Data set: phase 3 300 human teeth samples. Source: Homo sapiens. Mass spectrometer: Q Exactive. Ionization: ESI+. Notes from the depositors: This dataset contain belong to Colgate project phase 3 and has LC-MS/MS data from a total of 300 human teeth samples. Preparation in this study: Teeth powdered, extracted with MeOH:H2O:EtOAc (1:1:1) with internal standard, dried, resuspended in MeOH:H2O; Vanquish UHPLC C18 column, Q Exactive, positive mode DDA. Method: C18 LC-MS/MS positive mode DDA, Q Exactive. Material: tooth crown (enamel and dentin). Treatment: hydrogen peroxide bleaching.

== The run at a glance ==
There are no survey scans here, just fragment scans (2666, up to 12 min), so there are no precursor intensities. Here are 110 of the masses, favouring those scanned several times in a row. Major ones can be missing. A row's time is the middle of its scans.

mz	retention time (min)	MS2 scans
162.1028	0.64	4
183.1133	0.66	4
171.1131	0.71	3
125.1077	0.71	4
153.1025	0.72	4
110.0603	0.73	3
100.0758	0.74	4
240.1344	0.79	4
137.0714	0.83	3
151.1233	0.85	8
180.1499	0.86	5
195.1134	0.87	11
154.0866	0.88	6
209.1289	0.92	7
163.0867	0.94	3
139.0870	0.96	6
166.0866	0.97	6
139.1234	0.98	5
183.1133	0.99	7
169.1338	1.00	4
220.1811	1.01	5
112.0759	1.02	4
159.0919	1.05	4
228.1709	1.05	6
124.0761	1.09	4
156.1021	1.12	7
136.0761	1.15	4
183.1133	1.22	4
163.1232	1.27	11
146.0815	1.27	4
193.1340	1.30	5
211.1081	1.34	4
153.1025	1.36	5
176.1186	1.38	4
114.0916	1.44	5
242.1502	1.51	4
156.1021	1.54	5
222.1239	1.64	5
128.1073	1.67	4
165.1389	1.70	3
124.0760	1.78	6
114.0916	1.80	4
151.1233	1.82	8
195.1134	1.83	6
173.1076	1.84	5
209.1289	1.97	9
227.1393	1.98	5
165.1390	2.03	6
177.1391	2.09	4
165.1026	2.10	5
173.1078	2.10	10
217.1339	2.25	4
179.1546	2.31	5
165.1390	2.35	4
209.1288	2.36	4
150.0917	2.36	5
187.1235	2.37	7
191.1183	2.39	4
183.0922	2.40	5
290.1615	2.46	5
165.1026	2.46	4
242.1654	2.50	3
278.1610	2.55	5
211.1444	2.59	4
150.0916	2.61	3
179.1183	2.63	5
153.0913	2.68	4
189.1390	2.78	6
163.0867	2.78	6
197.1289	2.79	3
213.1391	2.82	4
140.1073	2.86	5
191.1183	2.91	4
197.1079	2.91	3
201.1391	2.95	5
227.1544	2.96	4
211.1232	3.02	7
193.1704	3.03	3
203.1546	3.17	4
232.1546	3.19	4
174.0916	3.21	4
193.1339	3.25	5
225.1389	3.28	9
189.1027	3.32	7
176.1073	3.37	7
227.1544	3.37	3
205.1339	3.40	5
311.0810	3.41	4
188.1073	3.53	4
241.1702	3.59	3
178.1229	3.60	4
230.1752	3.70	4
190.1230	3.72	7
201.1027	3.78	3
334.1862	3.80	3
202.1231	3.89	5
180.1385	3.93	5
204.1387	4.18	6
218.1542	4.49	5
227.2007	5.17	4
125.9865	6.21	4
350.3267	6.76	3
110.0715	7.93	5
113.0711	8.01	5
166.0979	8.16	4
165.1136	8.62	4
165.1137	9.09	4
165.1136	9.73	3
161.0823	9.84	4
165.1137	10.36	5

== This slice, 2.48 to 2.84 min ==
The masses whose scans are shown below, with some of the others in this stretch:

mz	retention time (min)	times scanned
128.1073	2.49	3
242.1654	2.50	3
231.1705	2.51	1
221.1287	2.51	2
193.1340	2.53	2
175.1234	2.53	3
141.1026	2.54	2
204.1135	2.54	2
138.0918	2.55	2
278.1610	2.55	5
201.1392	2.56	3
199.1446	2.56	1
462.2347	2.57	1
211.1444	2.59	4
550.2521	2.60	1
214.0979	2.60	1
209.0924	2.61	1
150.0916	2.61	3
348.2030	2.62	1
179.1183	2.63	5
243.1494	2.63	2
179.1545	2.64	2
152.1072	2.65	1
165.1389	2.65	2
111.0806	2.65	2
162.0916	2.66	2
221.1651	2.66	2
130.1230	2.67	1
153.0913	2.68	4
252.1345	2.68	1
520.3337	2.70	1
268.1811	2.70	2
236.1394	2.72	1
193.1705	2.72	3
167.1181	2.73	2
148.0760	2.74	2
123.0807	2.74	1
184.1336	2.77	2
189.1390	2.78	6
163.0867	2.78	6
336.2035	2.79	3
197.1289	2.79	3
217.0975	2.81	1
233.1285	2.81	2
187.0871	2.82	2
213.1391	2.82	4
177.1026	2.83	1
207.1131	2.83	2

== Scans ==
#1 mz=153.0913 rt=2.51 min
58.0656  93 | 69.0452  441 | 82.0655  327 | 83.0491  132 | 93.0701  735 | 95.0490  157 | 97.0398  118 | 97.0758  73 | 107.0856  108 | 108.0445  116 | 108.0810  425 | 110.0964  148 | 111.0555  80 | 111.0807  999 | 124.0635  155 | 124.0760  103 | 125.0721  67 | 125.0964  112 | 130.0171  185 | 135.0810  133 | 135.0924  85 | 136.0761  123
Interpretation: The ion is C9H13O2+.
Assigned peaks:
- 135.0810 = C9H11O+ loss of H2O
- 125.0964 = C8H13O+ loss of CO
- 111.0807 = C7H11O+ loss of C2H2O
- 107.0856 = C8H11+ loss of CH2O2
- 95.0490 = C6H7O+ loss of C3H6O
- 93.0701 = C7H9+ loss of C2H4O2
- 83.0491 = C5H7O+ loss of C4H6O

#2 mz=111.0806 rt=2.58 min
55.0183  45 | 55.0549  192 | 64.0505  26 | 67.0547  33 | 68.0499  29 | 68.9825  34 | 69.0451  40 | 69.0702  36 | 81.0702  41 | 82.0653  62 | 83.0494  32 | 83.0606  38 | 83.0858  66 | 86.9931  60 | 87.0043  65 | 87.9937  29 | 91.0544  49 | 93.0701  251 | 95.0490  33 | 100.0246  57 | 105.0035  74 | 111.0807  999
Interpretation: The ion is C7H11O+.
Assigned peaks:
- 111.0807 = precursor
- 95.0490 = C6H7O+ loss of CH4
- 93.0701 = C7H9+ loss of H2O
- 83.0858 = C6H11+ loss of CO
- 83.0494 = C5H7O+ loss of C2H4
- 81.0702 = C6H9+ loss of CH2O
- 69.0702 = C5H9+ loss of C2H2O
- 67.0547 = C5H7+ loss of C2H4O
- 55.0549 = C4H7+ loss of C3H4O
- 55.0183 = C3H3O+ loss of C4H8

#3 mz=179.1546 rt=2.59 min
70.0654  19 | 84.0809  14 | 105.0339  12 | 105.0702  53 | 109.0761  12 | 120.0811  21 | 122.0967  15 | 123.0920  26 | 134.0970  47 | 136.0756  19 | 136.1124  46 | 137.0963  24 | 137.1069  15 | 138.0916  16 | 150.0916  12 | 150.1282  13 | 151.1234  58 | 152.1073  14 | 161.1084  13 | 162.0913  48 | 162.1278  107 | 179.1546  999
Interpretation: Likely formula C11H18N2 ([M+H]+, ion C11H19N2+).
Assigned peaks:
- 179.1546 = precursor
- 162.1278 = C11H16N+ loss of NH3
- 151.1234 = C9H15N2+ loss of C2H4
- 150.1282 = C10H16N+ loss of CH3N
- 137.1069 = C8H13N2+ loss of C3H6
- 136.1124 = C9H14N+ loss of C2H5N
- 134.0970 = C9H12N+ loss of C2H7N
- 123.0920 = C7H11N2+ loss of C4H8
- 122.0967 = C8H12N+ loss of C3H7N
- 120.0811 = C8H10N+ loss of C3H9N
- 109.0761 = C6H9N2+ loss of C5H10
- 105.0702 = C8H9+ loss of C3H10N2
- 84.0809 = C5H10N+ loss of C6H9N
- 70.0654 = C4H8N+

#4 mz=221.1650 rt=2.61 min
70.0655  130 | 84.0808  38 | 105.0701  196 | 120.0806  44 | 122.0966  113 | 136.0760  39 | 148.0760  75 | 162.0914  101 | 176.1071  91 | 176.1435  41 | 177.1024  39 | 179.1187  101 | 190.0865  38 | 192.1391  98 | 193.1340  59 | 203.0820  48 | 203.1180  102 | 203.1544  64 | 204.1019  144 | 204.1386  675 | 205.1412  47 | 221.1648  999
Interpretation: Likely formula C13H20N2O ([M+H]+, ion C13H21N2O+).
Assigned peaks:
- 221.1648 = precursor
- 204.1386 = C13H18NO+ loss of NH3
- 203.1544 = C13H19N2+ loss of H2O
- 193.1340 = C11H17N2O+ loss of C2H4
- 192.1391 = C12H18NO+ loss of CH3N
- 179.1187 = C10H15N2O+ loss of C3H6
- 177.1024 = C10H13N2O+ loss of C3H8
- 176.1435 = C12H18N+ loss of CH3NO
- 176.1071 = C11H14NO+ loss of C2H7N
- 162.0914 = C10H12NO+ loss of C3H9N
- 148.0760 = C9H10NO+ loss of C4H11N
- 136.0760 = C8H10NO+ loss of C5H11N
- 122.0966 = C8H12N+ loss of C5H9NO
- 120.0806 = C8H10N+
- 105.0701 = C8H9+
- 84.0808 = C5H10N+
- 70.0655 = C4H8N+

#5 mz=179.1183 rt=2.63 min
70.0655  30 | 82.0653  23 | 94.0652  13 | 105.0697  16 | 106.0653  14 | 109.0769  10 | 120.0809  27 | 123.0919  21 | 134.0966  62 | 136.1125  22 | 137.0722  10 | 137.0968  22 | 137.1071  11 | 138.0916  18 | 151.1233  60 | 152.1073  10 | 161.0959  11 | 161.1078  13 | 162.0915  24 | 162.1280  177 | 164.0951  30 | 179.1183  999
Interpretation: The ion is C10H15N2O+.
Assigned peaks:
- 179.1183 = precursor
- 164.0951 = C9H12N2O+•
- 162.0915 = C10H12NO+ loss of NH3
- 161.1078 = C10H13N2+ loss of H2O
- 152.1073 = C9H14NO+ loss of HCN
- 151.1233 = C9H15N2+ loss of CO
- 138.0916 = C8H12NO+ loss of C2H3N
- 137.1071 = C8H13N2+ loss of C2H2O
- 137.0968 = C9H13O+ loss of CH2N2
- 137.0722 = C7H9N2O+ loss of C3H6
- 136.1125 = C9H14N+ loss of HNCO
- 134.0966 = C9H12N+ loss of CH3NO
- 123.0919 = C7H11N2+ loss of C3H4O
- 120.0809 = C8H10N+ loss of C2H5NO
- 109.0769 = C6H9N2+ loss of C4H6O
- 106.0653 = C7H8N+ loss of C3H7NO
- 105.0697 = C8H9+ loss of C2H6N2O
- 94.0652 = C6H8N+ loss of C4H7NO
- 82.0653 = C5H8N+ loss of C5H7NO
- 70.0655 = C4H8N+

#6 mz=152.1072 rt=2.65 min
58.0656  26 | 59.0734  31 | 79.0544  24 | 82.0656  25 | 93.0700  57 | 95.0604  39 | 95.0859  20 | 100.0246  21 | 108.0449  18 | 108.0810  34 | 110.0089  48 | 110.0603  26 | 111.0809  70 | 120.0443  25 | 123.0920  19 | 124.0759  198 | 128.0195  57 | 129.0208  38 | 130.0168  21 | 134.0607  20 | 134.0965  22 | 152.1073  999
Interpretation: The ion is C9H14NO+.
Assigned peaks:
- 152.1073 = precursor
- 134.0965 = C9H12N+ loss of H2O
- 124.0759 = C7H10NO+ loss of C2H4
- 111.0809 = C7H11O+ loss of C2H3N
- 110.0603 = C6H8NO+ loss of C3H6
- 108.0810 = C7H10N+ loss of C2H4O
- 108.0449 = C6H6NO+ loss of C3H8
- 95.0859 = C7H11+ loss of C2H3NO
- 93.0700 = C7H9+ loss of C2H5NO
- 82.0656 = C5H8N+ loss of C4H6O
- 79.0544 = C6H7+ loss of C3H7NO
- 58.0656 = C3H8N+ loss of C6H6O

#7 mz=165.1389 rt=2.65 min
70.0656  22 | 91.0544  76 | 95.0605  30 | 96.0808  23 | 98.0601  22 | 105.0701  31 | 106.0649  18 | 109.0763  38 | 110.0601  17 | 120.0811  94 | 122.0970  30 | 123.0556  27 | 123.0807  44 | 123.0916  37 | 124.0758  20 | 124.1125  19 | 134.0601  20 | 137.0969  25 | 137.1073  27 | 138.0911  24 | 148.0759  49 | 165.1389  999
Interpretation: Likely formula C10H16N2 ([M+H]+, ion C10H17N2+). This scan alone may not settle the call.
Possible structures for C10H16N2 [M+H]+ (probability):
- C1=C(C2=NCCCC2)CCCN1 (21%)
- 2-butylidene-5-ethyl-1H-pyrazine, CCCC=C1C=NC(CC)=CN1 (4%)
- 1-ethyl-6-methylidene-5-propan-2-ylpyridazine, C=C1C(C(C)C)=CC=NN1CC (4%)
- none of these (71%)
Assigned peaks:
- 165.1389 = precursor
- 137.1073 = C8H13N2+ loss of C2H4
- 124.1125 = C8H14N+ loss of C2H3N
- 123.0916 = C7H11N2+ loss of C3H6
- 122.0970 = C8H12N+ loss of C2H5N
- 120.0811 = C8H10N+ loss of C2H7N
- 109.0763 = C6H9N2+ loss of C4H8
- 106.0649 = C7H8N+ loss of C3H9N
- 105.0701 = C8H9+ loss of C2H8N2
- 96.0808 = C6H10N+ loss of C4H7N
- 95.0605 = C5H7N2+ loss of C5H10
- 91.0544 = C7H7+ loss of C3H10N2
- 70.0656 = C4H8N+ loss of C6H9N

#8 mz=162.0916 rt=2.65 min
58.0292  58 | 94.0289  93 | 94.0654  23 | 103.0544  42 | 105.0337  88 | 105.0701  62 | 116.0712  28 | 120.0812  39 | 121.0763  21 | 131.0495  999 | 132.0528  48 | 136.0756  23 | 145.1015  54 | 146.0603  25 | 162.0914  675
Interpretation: The ion is C10H12NO+.
Assigned peaks:
- 162.0914 = precursor
- 131.0495 = C9H7O+ loss of CH5N
- 105.0701 = C8H9+ loss of C2H3NO
- 105.0337 = C7H5O+ loss of C3H7N
- 103.0544 = C8H7+ loss of C2H5NO
- 94.0289 = C5H4NO+ loss of C5H8
- 58.0292 = C2H4NO+

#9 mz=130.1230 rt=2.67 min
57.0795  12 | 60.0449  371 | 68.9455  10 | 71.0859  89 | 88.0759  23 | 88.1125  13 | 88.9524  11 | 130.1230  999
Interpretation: Likely formula C7H15NO ([M+H]+, ion C7H16NO+).
Possible structures for C7H15NO [M+H]+ (probability):
- N-pentylacetamide, CCCCCNC(C)=O (7%)
- N-(3-Methylbutyl)acetamide, CC(=O)NCCC(C)C (4%)
- none of these (89%)
Assigned peaks:
- 130.1230 = precursor
- 88.0759 = C4H10NO+ loss of C3H6
- 71.0859 = C5H11+ loss of C2H5NO
- 60.0449 = C2H6NO+ loss of C5H10

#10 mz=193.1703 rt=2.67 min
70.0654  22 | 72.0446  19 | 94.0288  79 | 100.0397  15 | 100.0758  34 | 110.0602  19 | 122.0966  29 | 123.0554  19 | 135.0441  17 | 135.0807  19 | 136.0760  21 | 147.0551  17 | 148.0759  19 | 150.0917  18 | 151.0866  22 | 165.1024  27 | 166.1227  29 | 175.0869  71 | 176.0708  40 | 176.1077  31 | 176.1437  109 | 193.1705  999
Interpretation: Tentative composition C12H21N2+. This spectrum alone may not be enough to confirm it.

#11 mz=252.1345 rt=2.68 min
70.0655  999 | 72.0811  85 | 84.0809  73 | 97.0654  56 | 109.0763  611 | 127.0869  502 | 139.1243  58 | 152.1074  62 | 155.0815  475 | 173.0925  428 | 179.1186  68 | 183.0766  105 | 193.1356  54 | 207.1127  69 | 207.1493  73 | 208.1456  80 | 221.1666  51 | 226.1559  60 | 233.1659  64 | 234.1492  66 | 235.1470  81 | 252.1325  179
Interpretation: Tentative composition C12H18N3O3+.
Assigned peaks:
- 252.1325 = precursor
- 208.1456 = C11H18N3O+ loss of CO2
- 207.1127 = C11H15N2O2+ loss of CH3NO
- 183.0766 = C8H11N2O3+ loss of C4H7N
- 179.1186 = C10H15N2O+ loss of C2H3NO2
- 173.0925 = C7H13N2O3+ loss of C5H5N
- 155.0815 = C7H11N2O2+ loss of C5H7NO
- 152.1074 = C9H14NO+
- 127.0869 = C6H11N2O+
- 109.0763 = C6H9N2+
- 97.0654 = C6H9O+
- 84.0809 = C5H10N+
- 72.0811 = C4H10N+
- 70.0655 = C4H8N+

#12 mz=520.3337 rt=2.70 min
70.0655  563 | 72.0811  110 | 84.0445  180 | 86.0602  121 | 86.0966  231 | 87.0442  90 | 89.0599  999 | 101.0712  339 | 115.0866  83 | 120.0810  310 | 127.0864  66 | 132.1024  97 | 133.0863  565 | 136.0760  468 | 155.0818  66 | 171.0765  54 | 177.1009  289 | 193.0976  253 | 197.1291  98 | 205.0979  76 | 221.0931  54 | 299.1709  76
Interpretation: Tentative composition C22H50NO12+.
Assigned peaks:
- 299.1709 = C12H27O8+
- 133.0863 = C6H13O3+
- 89.0599 = C4H9O2+
- 87.0442 = C4H7O2+

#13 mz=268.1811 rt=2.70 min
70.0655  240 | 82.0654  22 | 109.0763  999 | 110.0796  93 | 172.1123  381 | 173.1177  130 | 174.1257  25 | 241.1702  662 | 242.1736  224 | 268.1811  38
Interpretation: The ion is C17H22N3+.
Assigned peaks:
- 268.1811 = precursor
- 241.1702 = C16H21N2+ loss of HCN
- 172.1123 = C12H14N+ loss of C5H8N2
- 109.0763 = C6H9N2+
- 70.0655 = C4H8N+

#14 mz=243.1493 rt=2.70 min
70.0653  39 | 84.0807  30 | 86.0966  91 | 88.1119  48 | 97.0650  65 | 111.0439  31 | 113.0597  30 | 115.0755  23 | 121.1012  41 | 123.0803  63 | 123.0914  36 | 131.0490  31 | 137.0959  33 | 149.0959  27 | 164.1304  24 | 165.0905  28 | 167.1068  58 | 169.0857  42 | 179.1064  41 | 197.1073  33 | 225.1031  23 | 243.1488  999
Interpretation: Tentative composition C15H19N2O+.
Assigned peaks:
- 243.1488 = precursor
- 197.1073 = C13H13N2+ loss of C2H6O
- 164.1304 = C10H16N2+•
- 149.0959 = C10H13O+ loss of C5H6N2
- 137.0959 = C9H13O+
- 131.0490 = C9H7O+
- 123.0914 = C7H11N2+
- 123.0803 = C8H11O+
- 121.1012 = C9H13+
- 97.0650 = C6H9O+
- 88.1119 = C5H14N+
- 86.0966 = C5H12N+
- 84.0807 = C5H10N+
- 70.0653 = C4H8N+

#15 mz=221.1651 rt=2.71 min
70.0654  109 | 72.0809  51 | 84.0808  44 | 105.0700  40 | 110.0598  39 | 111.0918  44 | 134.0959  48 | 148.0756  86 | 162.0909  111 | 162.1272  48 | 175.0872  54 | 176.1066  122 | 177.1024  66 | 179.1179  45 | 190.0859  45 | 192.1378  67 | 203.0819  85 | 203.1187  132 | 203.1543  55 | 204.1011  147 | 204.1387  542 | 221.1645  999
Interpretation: Likely formula C13H20N2O ([M+H]+, ion C13H21N2O+).
Assigned peaks:
- 221.1645 = precursor
- 204.1387 = C13H18NO+ loss of NH3
- 203.1543 = C13H19N2+ loss of H2O
- 192.1378 = C12H18NO+ loss of CH3N
- 179.1179 = C10H15N2O+ loss of C3H6
- 177.1024 = C10H13N2O+ loss of C3H8
- 176.1066 = C11H14NO+ loss of C2H7N
- 162.1272 = C11H16N+ loss of C2H5NO
- 162.0909 = C10H12NO+ loss of C3H9N
- 148.0756 = C9H10NO+ loss of C4H11N
- 134.0959 = C9H12N+ loss of C4H9NO
- 111.0918 = C6H11N2+
- 110.0598 = C6H8NO+
- 105.0700 = C8H9+
- 84.0808 = C5H10N+
- 72.0809 = C4H10N+
- 70.0654 = C4H8N+

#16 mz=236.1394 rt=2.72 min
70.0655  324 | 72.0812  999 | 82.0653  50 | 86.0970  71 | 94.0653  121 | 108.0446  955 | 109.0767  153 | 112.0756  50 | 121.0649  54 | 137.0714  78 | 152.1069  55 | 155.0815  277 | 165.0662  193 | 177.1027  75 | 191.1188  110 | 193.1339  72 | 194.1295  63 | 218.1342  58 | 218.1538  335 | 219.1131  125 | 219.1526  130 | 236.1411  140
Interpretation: Likely formula C12H17N3O2 ([M+H]+, ion C12H18N3O2+).
Possible structures for C12H17N3O2 [M+H]+ (probability):
- Cn1cccc1C(=O)NCC(=O)N1CCCC1 (in silico) (7%)
- Inidascamine, NC(C(=O)N1CCCC1)C(O)c1ccncc1 (4%)
- none of these (89%)
Assigned peaks:
- 236.1411 = precursor
- 219.1131 = C12H15N2O2+ loss of NH3
- 194.1295 = C10H16N3O+ loss of C2H2O
- 193.1339 = C11H17N2O+ loss of HNCO
- 191.1188 = C11H15N2O+ loss of CH3NO
- 177.1027 = C10H13N2O+ loss of C2H5NO
- 165.0662 = C8H9N2O2+ loss of C4H9N
- 155.0815 = C7H11N2O2+ loss of C5H7N
- 152.1069 = C9H14NO+ loss of C3H4N2O
- 137.0714 = C7H9N2O+ loss of C5H9NO
- 121.0649 = C8H9O+
- 112.0756 = C6H10NO+
- 109.0767 = C6H9N2+
- 108.0446 = C6H6NO+
- 94.0653 = C6H8N+
- 86.0970 = C5H12N+
- 82.0653 = C5H8N+
- 72.0812 = C4H10N+
- 70.0655 = C4H8N+

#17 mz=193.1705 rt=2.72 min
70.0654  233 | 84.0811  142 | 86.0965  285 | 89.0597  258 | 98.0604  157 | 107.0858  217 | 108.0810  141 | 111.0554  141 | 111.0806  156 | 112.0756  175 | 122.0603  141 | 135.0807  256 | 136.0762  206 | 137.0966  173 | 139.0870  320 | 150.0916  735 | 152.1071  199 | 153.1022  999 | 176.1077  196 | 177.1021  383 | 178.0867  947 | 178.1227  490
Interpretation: Small ions: 108.0810 C7H10N+, 107.0858 C8H11+, 86.0965 C5H12N+, 84.0811 C5H10N+, 70.0654 C4H8N+. No formula scored well. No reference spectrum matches.

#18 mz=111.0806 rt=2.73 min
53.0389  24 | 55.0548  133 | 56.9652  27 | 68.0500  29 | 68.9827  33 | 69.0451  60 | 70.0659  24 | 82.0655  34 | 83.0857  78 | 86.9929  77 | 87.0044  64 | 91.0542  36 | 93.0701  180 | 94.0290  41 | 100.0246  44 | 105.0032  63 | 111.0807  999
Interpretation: Mass differences fit H2O to 93.0701, CO to 83.0857. Small ions: 93.0701 C7H9+, 83.0857 C6H11+, 82.0655 C5H8N+, 69.0451 C3H5N2+, 68.0500 C4H6N+, 55.0548 C4H7+, 53.0389 C4H5+. No formula scored well. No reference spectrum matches.

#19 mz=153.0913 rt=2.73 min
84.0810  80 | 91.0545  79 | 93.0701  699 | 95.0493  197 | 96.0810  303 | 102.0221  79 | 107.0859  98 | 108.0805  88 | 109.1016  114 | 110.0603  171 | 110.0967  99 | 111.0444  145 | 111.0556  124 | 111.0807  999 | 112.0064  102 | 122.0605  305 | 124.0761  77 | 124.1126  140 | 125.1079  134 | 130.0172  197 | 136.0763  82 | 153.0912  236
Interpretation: Mass differences fit C2H2O to 111.0807, C3H6 to 111.0444, CO2 to 109.1016, C2H4O2 to 93.0701. Small ions: 124.0761 C7H10NO+, 122.0605 C7H8NO+, 111.0807 C7H11O+, 111.0556 C5H7N2O+, 111.0444 C6H7O2+, 110.0603 C6H8NO+, 109.1016 C8H13+, 108.0805 C7H10N+, 107.0859 C8H11+, 96.0810 C6H10N+, 95.0493 C6H7O+, 93.0701 C7H9+, 91.0545 C7H7+, 84.0810 C5H10N+. No formula scored well. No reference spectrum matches.

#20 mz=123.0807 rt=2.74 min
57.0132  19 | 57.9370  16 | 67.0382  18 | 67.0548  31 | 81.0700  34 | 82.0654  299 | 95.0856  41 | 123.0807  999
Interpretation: The ion is C8H11O+.

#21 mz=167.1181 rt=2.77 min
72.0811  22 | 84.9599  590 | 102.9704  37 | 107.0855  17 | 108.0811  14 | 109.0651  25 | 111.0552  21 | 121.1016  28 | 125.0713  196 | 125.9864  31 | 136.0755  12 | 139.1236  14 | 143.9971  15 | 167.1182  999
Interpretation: The ion is C9H15N2O+.

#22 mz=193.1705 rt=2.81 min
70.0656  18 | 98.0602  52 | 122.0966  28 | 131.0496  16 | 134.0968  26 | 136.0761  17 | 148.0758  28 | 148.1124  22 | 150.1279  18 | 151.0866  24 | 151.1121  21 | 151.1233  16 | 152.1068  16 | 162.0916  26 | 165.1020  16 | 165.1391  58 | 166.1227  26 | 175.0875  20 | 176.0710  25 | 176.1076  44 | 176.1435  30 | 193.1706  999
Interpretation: Tentative composition C12H21N2+. This scan alone may not settle the call.

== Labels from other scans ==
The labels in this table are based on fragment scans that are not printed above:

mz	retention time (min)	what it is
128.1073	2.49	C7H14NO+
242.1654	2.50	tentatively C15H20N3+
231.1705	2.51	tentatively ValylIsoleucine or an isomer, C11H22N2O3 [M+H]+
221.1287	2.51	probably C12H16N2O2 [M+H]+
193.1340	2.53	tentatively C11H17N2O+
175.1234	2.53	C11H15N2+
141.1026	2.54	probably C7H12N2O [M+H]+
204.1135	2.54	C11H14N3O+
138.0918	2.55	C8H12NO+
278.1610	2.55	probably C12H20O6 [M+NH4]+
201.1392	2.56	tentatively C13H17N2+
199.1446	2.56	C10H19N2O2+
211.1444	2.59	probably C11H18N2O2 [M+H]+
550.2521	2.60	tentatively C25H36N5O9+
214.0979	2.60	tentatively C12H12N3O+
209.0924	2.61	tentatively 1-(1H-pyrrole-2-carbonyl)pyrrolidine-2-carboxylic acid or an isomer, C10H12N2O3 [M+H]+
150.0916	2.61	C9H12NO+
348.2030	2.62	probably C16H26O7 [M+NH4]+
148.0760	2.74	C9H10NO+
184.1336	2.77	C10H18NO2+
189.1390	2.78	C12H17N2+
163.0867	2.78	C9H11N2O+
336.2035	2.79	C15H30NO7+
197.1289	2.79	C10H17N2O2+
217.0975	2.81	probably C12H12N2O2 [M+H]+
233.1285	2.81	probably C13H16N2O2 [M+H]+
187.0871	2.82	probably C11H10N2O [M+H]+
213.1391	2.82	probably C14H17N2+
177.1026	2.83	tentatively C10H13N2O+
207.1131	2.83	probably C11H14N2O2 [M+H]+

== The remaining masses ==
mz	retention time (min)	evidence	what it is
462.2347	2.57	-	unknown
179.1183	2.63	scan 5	C10H15N2O+
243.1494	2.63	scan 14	tentatively C15H19N2O+
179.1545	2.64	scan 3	probably C11H18N2 [M+H]+
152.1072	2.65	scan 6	C9H14NO+
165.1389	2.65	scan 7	probably C10H16N2 [M+H]+
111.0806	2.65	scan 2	C7H11O+
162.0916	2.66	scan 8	C10H12NO+
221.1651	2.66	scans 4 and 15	probably C13H20N2O [M+H]+
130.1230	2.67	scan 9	probably C7H15NO [M+H]+
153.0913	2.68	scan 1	C9H13O2+
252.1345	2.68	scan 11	tentatively C12H18N3O3+
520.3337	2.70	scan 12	tentatively C22H50NO12+
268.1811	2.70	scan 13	C17H22N3+
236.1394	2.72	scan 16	probably C12H17N3O2 [M+H]+
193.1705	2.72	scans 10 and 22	tentatively C12H21N2+
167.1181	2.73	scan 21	probably C9H15N2O+
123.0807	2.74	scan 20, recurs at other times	probably C8H11O+ (perhaps background, or a peak's tail)